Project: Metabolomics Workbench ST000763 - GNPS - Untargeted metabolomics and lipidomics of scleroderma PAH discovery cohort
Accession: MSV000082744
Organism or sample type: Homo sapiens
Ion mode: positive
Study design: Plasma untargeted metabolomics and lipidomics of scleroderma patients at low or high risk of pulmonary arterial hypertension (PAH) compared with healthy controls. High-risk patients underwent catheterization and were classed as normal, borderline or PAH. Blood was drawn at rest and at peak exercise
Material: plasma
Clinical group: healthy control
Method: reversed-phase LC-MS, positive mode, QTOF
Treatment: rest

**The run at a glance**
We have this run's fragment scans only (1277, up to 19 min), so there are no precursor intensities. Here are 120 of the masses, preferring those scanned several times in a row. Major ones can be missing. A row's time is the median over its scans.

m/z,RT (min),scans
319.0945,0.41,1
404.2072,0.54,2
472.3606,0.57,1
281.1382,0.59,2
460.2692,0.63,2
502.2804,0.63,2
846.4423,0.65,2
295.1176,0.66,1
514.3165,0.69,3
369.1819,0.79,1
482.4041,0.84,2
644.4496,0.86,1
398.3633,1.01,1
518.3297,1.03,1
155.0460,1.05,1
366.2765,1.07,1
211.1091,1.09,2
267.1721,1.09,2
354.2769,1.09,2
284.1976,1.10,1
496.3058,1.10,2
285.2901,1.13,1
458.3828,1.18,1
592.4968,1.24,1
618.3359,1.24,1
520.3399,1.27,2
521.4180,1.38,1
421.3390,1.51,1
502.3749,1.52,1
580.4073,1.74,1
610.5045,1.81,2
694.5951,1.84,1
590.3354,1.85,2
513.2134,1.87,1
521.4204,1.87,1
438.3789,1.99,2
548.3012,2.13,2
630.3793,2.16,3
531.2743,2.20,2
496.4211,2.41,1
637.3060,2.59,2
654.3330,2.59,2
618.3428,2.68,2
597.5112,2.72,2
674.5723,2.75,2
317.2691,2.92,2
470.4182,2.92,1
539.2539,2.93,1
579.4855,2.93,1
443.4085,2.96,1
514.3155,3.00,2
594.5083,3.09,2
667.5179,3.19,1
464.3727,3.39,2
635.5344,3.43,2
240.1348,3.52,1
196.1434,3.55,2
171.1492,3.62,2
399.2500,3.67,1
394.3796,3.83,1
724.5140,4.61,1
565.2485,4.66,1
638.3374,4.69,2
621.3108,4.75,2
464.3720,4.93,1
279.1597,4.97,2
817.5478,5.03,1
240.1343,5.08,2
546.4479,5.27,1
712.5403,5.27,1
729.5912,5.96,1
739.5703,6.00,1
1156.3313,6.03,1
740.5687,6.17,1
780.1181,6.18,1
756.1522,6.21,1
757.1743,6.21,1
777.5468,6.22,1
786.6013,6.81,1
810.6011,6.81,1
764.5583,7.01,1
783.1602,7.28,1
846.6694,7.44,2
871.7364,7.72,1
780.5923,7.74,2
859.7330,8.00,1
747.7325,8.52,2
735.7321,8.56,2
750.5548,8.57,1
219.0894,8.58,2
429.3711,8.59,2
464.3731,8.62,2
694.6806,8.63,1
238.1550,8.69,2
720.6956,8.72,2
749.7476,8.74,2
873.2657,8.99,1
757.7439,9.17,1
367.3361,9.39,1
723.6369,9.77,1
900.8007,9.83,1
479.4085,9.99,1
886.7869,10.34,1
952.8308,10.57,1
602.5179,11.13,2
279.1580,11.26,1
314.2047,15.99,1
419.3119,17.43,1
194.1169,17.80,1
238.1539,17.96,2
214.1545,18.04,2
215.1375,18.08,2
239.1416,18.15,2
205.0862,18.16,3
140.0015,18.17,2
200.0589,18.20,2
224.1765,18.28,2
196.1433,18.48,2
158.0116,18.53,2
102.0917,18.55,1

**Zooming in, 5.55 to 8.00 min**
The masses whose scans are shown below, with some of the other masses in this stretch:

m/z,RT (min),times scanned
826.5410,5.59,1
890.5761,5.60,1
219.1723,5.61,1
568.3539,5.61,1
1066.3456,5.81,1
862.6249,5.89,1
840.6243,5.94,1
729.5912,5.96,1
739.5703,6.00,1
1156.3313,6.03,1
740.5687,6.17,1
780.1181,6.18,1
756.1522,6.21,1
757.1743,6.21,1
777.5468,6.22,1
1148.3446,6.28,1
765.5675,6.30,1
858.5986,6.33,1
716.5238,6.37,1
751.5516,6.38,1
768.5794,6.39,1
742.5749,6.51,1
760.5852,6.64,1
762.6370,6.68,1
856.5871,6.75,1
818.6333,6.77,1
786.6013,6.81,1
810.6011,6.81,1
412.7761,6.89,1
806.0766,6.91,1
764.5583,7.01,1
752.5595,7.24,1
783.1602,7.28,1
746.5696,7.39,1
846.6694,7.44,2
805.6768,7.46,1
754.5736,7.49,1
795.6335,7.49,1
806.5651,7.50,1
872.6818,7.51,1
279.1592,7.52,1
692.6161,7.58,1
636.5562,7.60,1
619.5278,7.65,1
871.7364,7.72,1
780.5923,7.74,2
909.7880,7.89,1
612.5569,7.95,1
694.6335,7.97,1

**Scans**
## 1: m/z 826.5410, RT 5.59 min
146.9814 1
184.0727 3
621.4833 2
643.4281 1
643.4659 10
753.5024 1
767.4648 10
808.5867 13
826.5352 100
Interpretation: Best ion formula, uncertain: C46H78NNaO8P+. This scan alone may not settle the call.
Peaks: m/z 146.9814 C2H5NaO4P+ | m/z 767.4648 C43H69NaO8P+ (loss of C3H9N) | m/z 826.5352 C46H78NNaO8P+ precursor

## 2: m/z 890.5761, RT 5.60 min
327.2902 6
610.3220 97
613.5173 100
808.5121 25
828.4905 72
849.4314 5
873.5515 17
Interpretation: Ion formula C46H85NO13P+; adduct and structure open.

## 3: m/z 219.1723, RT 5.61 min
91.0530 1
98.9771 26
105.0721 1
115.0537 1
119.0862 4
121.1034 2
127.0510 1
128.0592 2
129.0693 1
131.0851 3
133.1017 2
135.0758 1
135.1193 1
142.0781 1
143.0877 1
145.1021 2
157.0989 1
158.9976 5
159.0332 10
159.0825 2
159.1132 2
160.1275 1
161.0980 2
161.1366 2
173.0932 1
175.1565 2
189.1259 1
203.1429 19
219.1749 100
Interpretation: Fragments with one fitting formula: 159.1132 C7H15N2O2+, 145.1021 C11H13+, 131.0851 C10H11+.

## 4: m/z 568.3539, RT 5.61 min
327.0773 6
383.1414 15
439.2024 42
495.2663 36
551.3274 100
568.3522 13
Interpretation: Ion C34H51NO4P+, likely [M+NH4]+ of C34H47O4P; structure open.
Peaks: m/z 327.0773 C18H16O4P+ | m/z 383.1414 C22H24O4P+ | m/z 439.2024 C26H32O4P+ | m/z 495.2663 C30H40O4P+ (loss of C4H11N) | m/z 551.3274 C34H48O4P+ (loss of NH3) | m/z 568.3522 C34H51NO4P+ precursor
Candidates for C34H47O4P [M+NH4]+, with the chance of each: bis(2,4-ditert-butylphenyl) phenyl phosphate, CC(C)(C)c1ccc(OP(=O)(Oc2ccccc2)Oc2ccc(C(C)(C)C)cc2C(C)(C)C)c(C(C)(C)C)c1, p=0.22 | CC(C)(C)c1ccc(OP(=O)(Oc2ccc(C(C)(C)C)cc2)Oc2ccc(C(C)(C)C)cc2C(C)(C)C)cc1 (in silico), p=0.12 | other, p=0.66

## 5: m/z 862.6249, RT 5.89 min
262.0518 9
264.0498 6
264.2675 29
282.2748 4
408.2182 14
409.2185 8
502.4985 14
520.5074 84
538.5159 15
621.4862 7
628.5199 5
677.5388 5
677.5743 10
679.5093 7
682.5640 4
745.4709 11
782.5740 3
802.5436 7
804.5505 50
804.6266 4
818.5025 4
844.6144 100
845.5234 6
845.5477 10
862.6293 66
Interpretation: A weak lead: Hex2Cer 34:1;O2, C46H87NO13, [M+H]+.
Peaks: m/z 264.0498 C12H10NO6+ | m/z 408.2182 C25H30NO4+ | m/z 409.2185 C29H29O2+ | m/z 502.4985 C34H64NO+ | m/z 520.5074 C34H66NO2+ | m/z 677.5743 C42H77O6+ | m/z 804.5505 C42H78NO13+ (loss of C4H10) | m/z 844.6144 C46H86NO12+ (loss of H2O) | m/z 862.6293 C46H88NO13+ precursor

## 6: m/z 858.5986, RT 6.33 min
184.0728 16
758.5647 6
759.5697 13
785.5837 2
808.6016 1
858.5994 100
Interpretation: phosphatidylcholine; PC 42:8; C50H84NO8P; [M+H]+.
Peaks: m/z 184.0728 C5H15NO4P+ | m/z 758.5647 C49H77NO3P+ | m/z 759.5697 C46H80O6P+ (loss of C4H5NO2) | m/z 785.5837 C48H82O6P+ (loss of C2H3NO2) | m/z 858.5994 C50H85NO8P+ precursor

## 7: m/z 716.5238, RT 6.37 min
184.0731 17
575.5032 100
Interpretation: Ion formula C39H75NO8P+; adduct and structure open.
Peaks: m/z 184.0731 C5H15NO4P+ | m/z 575.5032 C37H67O4+

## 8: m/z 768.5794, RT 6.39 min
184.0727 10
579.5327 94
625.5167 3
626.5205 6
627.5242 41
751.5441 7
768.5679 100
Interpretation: Ion C40H83NO10P+, likely [M+NH4]+ of C40H79O10P; structure open. Likely class: Glycerophospholipids.
Peaks: m/z 184.0727 C5H15NO4P+ | m/z 579.5327 C37H71O4+ | m/z 627.5242 C37H71O7+ | m/z 768.5679 C40H83NO10P+ precursor

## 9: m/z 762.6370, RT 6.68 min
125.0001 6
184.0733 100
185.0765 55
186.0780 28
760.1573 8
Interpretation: ether phosphatidylcholine; PC O-35:0; C43H88NO7P; [M+H]+.
Peaks: m/z 125.0001 C2H6O4P+ | m/z 184.0733 C5H15NO4P+

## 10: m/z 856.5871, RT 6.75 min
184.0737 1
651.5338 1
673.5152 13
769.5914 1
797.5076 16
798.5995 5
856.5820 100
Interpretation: Ion C48H84NNaO8P+, likely [M+Na]+ of C48H84NO8P; structure open.
Peaks: m/z 797.5076 C45H75NaO8P+ (loss of C3H9N) | m/z 856.5820 C48H84NNaO8P+ precursor

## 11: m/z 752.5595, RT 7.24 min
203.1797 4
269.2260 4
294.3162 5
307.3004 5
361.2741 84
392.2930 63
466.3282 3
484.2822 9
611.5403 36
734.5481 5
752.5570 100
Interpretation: Ion formula C43H79NO7P+; adduct and structure open.
Peaks: m/z 203.1797 C15H23+ | m/z 269.2260 C20H29+ | m/z 294.3162 C20H40N+ | m/z 307.3004 C21H39O+ | m/z 361.2741 C23H37O3+ | m/z 392.2930 C20H43NO4P+ | m/z 484.2822 C25H43NO6P+ | m/z 611.5403 C41H71O3+ | m/z 734.5481 C43H77NO6P+ (loss of H2O) | m/z 752.5570 C43H79NO7P+ precursor

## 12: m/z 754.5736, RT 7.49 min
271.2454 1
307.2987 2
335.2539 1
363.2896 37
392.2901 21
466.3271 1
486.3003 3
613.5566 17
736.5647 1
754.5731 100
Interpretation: Ion formula C43H81NO7P+; adduct and structure open. Likely class: Glycerophospholipids.
Peaks: m/z 307.2987 C21H39O+ | m/z 363.2896 C23H39O3+ | m/z 486.3003 C25H45NO6P+ | m/z 613.5566 C41H73O3+ | m/z 754.5731 C43H81NO7P+ precursor

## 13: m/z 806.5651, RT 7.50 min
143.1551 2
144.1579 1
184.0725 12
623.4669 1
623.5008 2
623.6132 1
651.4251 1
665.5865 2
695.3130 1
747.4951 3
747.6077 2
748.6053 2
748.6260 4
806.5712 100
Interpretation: Best ion formula, uncertain: C46H81NO8P+. This scan alone may not settle the call.
Peaks: m/z 623.5008 C34H72O7P+ | m/z 623.6132 C44H79O+ | m/z 665.5865 C45H77O3+ | m/z 747.4951 C43H72O8P+ (loss of C3H9N) | m/z 806.5712 C46H81NO8P+ precursor

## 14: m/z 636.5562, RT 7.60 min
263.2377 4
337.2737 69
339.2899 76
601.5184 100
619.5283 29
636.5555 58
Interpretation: [M+NH4]+ of DG 18:1_18:2, C39H70O5 (rule-based lipid annotation). Double-bond positions are not determined.
Peaks: m/z 337.2737 C21H37O3+ | m/z 339.2899 C21H39O3+ | m/z 601.5184 C39H69O4+ (loss of H2O + NH3) | m/z 619.5283 C39H71O5+ (loss of NH3) | m/z 636.5555 C39H74NO5+ precursor

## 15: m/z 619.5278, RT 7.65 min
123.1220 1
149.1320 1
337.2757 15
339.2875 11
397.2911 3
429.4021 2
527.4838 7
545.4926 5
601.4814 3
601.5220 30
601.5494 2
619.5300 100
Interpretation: Comes out with scan 14, and together they fit one molecule, C39H70O5, as [M+NH4]+ there and [M+H]+ here. That would make the ion C39H71O5+.
Peaks: m/z 149.1320 C11H17+ | m/z 337.2757 C21H37O3+ | m/z 527.4838 C36H63O2+ (loss of C3H8O3) | m/z 545.4926 C36H65O3+ (loss of C3H6O2) | m/z 601.5220 C39H69O4+ (loss of H2O) | m/z 619.5300 C39H71O5+ precursor

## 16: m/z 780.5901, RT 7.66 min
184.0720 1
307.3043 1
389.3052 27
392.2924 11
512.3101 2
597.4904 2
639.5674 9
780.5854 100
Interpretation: C45H82NO7P, [M+H]+: PE O-40:5 or an isomer (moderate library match).
Peaks: m/z 389.3052 C25H41O3+ | m/z 392.2924 C20H43NO4P+ | m/z 780.5854 C45H83NO7P+ precursor

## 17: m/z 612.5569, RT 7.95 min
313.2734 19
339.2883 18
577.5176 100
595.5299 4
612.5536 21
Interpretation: Ion C37H74NO5+, likely [M+NH4]+ of C37H70O5; structure open.
Peaks: m/z 313.2734 C19H37O3+ | m/z 339.2883 C21H39O3+ | m/z 577.5176 C37H69O4+ (loss of H2O + NH3) | m/z 612.5536 C37H74NO5+ precursor

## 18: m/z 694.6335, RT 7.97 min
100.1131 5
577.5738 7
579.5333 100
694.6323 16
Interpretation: Best ion formula, uncertain: C43H84NO5+.
Peaks: m/z 100.1131 C6H14N+ | m/z 577.5738 C42H73+ | m/z 579.5333 C37H71O4+ | m/z 694.6323 C43H84NO5+ precursor

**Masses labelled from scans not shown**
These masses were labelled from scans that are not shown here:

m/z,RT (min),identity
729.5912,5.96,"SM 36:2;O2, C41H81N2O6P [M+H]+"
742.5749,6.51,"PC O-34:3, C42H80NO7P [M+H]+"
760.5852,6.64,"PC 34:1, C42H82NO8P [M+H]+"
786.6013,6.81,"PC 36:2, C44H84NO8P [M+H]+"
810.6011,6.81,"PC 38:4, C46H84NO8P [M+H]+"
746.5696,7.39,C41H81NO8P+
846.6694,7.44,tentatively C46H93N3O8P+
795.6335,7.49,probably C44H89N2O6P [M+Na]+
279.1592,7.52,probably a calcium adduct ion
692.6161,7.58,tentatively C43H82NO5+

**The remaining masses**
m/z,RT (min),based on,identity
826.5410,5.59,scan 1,tentatively C46H78NNaO8P+
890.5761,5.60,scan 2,probably C46H85NO13P+
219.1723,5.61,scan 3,no label
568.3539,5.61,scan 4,probably C34H47O4P [M+NH4]+
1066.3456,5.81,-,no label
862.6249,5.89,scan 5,"tentatively Hex2Cer 34:1;O2, C46H87NO13 [M+H]+"
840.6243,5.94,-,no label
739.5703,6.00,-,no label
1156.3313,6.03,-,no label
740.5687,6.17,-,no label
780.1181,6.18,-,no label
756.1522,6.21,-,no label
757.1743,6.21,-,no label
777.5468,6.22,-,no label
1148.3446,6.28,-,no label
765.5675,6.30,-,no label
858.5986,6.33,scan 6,"PC 42:8, C50H84NO8P [M+H]+"
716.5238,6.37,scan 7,C39H75NO8P+
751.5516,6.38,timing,probably [M+H]+ of the molecule that gives 768.5794 (C40H79O10P)
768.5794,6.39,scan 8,probably C40H79O10P [M+NH4]+
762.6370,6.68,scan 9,"PC O-35:0, C43H88NO7P [M+H]+"
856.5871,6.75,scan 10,probably C48H84NO8P [M+Na]+
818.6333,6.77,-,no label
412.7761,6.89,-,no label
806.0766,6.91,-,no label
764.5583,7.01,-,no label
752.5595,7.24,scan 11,C43H79NO7P+
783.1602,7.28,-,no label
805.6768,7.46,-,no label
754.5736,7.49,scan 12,C43H81NO7P+
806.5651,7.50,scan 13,tentatively C46H81NO8P+
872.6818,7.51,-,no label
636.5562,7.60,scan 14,"DG 18:1_18:2, C39H70O5 [M+NH4]+"
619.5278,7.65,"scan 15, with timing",probably [M+H]+ of the molecule that gives 636.5562 (DG 18:1_18:2)
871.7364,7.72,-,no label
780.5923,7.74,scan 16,"tentatively PE O-40:5 or an isomer, C45H82NO7P [M+H]+"
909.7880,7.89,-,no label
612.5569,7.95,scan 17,probably C37H70O5 [M+NH4]+
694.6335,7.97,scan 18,tentatively C43H84NO5+

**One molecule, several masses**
- At 6.39 min, 2 masses probably come from one molecule, C40H79O10P: 768.5794 [M+NH4]+ and 751.5516 [M+H]+.
- At 7.60 min, 2 masses probably come from one molecule, DG 18:1_18:2 (C39H70O5): 636.5562 [M+NH4]+ and 619.5278 [M+H]+.